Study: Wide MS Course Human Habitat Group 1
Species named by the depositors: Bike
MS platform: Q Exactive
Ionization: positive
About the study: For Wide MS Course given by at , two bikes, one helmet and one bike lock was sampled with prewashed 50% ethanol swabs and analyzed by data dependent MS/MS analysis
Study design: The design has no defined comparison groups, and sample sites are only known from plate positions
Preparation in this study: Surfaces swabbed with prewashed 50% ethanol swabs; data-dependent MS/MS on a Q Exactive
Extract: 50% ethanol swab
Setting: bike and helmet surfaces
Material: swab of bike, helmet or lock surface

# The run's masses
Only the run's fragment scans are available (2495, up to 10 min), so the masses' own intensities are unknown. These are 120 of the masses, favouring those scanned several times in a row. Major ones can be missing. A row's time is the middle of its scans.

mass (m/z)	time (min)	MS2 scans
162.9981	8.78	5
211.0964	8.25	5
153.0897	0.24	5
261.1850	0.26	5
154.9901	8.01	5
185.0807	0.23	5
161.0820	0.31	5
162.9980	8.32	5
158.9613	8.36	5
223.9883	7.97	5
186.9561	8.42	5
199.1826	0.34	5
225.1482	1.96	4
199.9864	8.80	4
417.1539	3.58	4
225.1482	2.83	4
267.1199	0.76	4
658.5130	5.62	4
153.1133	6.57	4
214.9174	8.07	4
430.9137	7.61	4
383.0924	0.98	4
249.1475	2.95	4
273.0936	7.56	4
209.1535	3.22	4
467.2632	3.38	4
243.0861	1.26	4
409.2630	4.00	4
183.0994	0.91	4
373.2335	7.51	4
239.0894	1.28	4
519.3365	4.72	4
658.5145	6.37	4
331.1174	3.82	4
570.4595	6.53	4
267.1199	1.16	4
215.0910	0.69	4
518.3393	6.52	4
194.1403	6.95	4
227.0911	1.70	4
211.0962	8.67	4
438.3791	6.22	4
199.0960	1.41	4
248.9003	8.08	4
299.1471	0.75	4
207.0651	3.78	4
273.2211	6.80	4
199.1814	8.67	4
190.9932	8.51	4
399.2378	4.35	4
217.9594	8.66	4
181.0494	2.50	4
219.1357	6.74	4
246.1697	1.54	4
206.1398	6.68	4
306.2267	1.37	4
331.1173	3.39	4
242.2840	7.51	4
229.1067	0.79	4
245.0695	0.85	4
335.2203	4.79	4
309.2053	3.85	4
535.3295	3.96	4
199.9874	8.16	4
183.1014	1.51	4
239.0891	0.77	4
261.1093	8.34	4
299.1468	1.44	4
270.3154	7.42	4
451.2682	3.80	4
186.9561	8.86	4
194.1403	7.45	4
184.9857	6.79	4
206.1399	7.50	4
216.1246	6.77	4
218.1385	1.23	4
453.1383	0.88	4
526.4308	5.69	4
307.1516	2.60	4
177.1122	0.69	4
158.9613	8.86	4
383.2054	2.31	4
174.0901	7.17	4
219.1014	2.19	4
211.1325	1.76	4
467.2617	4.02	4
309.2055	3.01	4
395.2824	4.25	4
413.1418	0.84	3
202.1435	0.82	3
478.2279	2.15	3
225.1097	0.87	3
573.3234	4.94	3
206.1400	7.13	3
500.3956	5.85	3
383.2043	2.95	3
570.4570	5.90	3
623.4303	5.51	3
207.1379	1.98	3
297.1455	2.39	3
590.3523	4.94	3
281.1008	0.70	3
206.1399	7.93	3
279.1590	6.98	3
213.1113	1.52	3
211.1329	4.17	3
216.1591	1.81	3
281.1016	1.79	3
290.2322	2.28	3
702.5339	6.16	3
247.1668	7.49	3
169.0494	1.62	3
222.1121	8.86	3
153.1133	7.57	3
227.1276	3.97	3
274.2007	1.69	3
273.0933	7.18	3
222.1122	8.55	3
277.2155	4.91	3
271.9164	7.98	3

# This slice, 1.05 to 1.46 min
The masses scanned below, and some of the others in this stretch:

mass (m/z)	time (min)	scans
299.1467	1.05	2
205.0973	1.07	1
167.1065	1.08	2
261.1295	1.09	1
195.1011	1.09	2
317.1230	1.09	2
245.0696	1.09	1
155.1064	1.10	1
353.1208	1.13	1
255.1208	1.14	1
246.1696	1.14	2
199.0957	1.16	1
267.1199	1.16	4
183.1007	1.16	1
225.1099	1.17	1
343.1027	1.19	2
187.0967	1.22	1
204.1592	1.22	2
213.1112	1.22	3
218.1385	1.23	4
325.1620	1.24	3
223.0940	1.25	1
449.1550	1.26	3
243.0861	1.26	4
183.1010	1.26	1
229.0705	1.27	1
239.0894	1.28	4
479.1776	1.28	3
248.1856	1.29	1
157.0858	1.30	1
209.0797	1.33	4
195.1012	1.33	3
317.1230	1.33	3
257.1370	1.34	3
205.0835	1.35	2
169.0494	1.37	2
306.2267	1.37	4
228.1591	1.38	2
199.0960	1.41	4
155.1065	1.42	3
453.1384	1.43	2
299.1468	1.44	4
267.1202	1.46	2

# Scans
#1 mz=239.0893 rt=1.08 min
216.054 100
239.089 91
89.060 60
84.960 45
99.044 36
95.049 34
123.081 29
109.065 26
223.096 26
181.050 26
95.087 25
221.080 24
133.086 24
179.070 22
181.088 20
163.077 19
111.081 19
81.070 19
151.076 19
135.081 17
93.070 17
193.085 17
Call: Neutral losses: H2O to 221.080, CH2O2 to 193.085. Small ions: 111.081 C7H11O+, 109.065 C7H9O+, 99.044 C5H7O2+, 95.049 C6H7O+, 89.060 C4H9O2+. Commonly read as 89.060 (polyethylene glycol unit), though other structures fit. No confident formula. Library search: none.

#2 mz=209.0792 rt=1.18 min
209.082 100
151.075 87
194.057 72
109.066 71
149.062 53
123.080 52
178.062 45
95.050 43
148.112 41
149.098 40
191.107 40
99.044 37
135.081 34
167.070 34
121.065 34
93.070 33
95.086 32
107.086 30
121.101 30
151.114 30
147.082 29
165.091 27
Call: Small ions: 121.065 C8H9O+, 99.044 C5H7O2+, 95.086 C7H11+, 95.050 C6H7O+, 93.070 C7H9+. No confident formula. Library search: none.

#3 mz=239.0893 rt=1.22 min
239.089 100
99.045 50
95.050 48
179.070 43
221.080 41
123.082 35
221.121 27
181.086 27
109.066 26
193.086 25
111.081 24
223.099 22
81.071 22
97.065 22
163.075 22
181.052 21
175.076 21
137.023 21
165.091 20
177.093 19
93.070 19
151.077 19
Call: Neutral losses: H2O to 221.080. Small ions: 111.081 C7H11O+, 97.065 C6H9O+, 95.050 C6H7O+, 93.070 C7H9+. No confident formula. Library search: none.

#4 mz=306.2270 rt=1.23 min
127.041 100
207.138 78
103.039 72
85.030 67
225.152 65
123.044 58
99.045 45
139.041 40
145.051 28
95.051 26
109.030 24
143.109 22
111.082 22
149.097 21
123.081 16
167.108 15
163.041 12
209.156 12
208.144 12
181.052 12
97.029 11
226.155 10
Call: Ion formula probably C15H32NO5+. The call may need more than this one scan.

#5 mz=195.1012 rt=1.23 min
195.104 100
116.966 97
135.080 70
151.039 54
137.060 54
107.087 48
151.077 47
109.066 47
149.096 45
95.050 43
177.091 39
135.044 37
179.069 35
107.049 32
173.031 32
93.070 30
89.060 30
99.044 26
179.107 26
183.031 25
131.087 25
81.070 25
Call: Neutral losses: H2O to 177.091. Small ions: 107.049 C7H7O+, 99.044 C5H7O2+, 95.050 C6H7O+, 93.070 C7H9+, 89.060 C4H9O2+. Commonly read as 89.060 (polyethylene glycol unit), though other structures fit. No confident formula. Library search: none.

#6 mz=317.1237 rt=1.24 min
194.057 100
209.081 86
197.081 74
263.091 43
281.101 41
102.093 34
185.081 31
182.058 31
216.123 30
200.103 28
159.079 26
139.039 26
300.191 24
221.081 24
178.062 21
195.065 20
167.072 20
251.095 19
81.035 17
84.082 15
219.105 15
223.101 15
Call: Neutral losses: C5H8O4 to 185.081. Small ions: 139.039 C7H7O3+. Formula candidates: C15H17N4O4+ 0.10. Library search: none.

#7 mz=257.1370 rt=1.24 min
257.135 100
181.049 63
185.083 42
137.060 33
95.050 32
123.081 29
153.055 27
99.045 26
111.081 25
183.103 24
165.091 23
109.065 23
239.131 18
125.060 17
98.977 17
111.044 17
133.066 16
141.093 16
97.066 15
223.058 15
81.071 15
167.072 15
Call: Small ions: 153.055 C8H9O3+, 111.081 C7H11O+, 109.065 C7H9O+, 99.045 C5H7O2+, 95.050 C6H7O+. No confident formula. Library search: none.

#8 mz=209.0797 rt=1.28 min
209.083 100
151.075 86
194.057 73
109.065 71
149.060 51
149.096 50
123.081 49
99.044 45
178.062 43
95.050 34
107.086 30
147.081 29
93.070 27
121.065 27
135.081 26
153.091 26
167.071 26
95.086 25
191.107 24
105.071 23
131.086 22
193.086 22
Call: Neutral losses: C2H2O to 167.071, C2H4O2 to 149.060. Small ions: 109.065 C7H9O+, 107.086 C8H11+, 99.044 C5H7O2+, 95.050 C6H7O+, 93.070 C7H9+. No confident formula. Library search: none. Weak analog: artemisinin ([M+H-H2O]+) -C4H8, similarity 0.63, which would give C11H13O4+.

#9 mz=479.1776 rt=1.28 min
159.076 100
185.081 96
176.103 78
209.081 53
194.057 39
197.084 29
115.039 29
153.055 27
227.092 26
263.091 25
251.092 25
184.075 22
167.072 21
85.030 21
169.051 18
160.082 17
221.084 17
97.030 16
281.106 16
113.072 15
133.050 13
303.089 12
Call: Small ions: 159.076 C6H11N2O3+, 153.055 C8H9O3+, 115.039 C5H7O3+. No confident formula. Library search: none.

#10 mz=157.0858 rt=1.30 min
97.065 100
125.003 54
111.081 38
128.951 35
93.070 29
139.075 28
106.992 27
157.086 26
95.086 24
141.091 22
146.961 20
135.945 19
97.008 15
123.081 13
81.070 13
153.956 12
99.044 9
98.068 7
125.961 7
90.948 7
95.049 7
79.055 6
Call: Neutral losses: H2O to 139.075, CH2O2 to 111.081, C2H4O2 to 97.065, CH2O2 + H2O to 93.070. C8H13O3+; most likely C8H12O3 as [M+H]+. No structure assigned. (p = 0.90)

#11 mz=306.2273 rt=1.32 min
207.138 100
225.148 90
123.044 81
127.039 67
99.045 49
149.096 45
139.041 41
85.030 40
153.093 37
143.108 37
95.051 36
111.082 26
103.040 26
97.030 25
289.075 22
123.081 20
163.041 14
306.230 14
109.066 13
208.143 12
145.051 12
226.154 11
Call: Ion formula probably C15H32NO5+. The call may need more than this one scan. (p = 0.58)

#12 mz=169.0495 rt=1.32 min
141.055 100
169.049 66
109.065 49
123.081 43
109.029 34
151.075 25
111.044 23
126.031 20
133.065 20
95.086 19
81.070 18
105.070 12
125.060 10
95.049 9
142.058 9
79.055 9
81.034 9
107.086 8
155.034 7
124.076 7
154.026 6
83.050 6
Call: Composition C8H9O4+; not identified further. (p = 1.00)

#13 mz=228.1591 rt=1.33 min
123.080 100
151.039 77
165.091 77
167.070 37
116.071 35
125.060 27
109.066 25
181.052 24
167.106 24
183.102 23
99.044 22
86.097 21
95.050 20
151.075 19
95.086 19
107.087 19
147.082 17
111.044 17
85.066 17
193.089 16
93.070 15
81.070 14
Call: Composition C12H22NO3+; not identified further. (p = 1.00)

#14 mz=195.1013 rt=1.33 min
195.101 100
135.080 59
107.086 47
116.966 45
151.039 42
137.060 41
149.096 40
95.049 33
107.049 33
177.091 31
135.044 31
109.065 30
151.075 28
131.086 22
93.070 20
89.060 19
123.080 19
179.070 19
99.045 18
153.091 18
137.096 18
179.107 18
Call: C11H15O3+; most likely C11H14O3 as [M+H]+. No structure assigned. (p = 0.92)

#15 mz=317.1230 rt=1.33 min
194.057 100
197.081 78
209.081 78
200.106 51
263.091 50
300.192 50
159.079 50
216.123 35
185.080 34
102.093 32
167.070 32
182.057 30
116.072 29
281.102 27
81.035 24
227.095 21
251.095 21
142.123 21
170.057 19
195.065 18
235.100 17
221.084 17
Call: Neutral losses: 2 H2O to 281.102, 3 H2O to 263.091, C5H8O4 to 185.080. Small ions: 142.123 C8H16NO+. No confident formula. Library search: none.

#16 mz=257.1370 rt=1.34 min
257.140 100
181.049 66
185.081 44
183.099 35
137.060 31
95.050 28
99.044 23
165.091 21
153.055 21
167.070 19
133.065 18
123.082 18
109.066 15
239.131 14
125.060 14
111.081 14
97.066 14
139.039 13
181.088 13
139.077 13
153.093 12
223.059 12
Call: Small ions: 165.091 C10H13O2+, 153.055 C8H9O3+, 125.060 C7H9O2+, 99.044 C5H7O2+, 95.050 C6H7O+. No confident formula. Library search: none.

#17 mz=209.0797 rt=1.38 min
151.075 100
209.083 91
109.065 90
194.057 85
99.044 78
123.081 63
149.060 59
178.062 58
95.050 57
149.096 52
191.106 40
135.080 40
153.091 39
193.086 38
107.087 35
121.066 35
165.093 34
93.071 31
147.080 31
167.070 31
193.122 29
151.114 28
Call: Neutral losses: C2H2O to 167.070, C2H4O2 to 149.060. Small ions: 109.065 C7H9O+, 99.044 C5H7O2+, 95.050 C6H7O+. No confident formula. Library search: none. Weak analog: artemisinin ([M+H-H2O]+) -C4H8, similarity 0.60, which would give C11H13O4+.

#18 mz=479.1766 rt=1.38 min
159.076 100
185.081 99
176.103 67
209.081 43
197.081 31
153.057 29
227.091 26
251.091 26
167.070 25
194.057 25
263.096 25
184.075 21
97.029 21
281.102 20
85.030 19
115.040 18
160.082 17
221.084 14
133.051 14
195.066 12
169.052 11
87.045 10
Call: Composition C20H31O13+; not identified further.

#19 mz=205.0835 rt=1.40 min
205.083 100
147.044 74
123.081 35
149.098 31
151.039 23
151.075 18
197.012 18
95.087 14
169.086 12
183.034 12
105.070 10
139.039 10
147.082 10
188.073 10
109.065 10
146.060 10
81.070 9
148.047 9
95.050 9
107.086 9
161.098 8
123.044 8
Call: Ion formula probably C10H14NaO3+.

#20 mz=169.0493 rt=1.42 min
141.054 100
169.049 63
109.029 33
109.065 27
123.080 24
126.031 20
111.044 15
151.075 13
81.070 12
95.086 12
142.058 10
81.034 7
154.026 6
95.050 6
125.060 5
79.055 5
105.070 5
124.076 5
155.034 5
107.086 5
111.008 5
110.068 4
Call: Composition C8H9O4+; not identified further. (p = 1.00)

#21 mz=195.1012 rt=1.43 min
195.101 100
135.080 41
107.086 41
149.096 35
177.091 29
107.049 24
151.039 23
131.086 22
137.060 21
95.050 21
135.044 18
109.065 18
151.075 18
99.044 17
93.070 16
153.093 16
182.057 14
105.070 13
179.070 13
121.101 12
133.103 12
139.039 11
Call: Composition C11H15O3+; not identified further. (p = 1.00)

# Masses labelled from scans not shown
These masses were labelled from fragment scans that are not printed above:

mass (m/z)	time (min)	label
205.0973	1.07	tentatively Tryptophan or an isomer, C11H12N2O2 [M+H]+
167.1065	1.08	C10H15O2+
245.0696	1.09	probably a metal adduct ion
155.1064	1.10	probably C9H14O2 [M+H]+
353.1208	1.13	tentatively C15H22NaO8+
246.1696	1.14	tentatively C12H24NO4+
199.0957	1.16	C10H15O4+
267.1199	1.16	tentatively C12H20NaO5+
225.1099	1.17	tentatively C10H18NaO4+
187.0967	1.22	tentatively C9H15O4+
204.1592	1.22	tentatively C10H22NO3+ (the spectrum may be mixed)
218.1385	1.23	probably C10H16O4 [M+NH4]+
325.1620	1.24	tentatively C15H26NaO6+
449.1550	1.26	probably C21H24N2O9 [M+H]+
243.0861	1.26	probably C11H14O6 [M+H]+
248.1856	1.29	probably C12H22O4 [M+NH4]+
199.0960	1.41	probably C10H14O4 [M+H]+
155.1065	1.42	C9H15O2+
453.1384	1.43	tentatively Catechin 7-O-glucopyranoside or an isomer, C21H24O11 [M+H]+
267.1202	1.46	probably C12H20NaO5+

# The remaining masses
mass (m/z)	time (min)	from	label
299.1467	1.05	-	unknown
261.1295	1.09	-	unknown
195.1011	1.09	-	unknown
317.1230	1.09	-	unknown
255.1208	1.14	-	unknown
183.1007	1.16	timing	probably [M+H-H2O]+ of the molecule that gives 218.1385 (C10H16O4)
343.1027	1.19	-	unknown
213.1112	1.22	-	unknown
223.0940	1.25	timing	probably [M+Na]+ of the molecule that gives 218.1385 (C10H16O4)
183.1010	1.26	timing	probably [M+H-H2O]+ of the molecule that gives 218.1385 (C10H16O4)
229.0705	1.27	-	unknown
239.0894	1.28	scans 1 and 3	unknown
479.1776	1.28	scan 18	probably C20H31O13+
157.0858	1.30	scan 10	probably C8H12O3 [M+H]+
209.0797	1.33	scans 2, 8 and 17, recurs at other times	unknown (perhaps background, or a peak's tail)
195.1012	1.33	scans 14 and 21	probably C11H14O3 [M+H]+
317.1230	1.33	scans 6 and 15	unknown
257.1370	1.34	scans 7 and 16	unknown
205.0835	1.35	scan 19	tentatively C10H14NaO3+
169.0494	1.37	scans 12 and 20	C8H9O4+
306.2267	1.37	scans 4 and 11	tentatively C15H32NO5+
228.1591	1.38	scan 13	C12H22NO3+
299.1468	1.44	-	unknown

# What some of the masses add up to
- At 1.23 min, 4 masses probably come from one molecule, C10H16O4: 218.1385 [M+NH4]+, 223.0940 [M+Na]+, 183.1007 [M+H-H2O]+ and 183.1010 [M+H-H2O]+.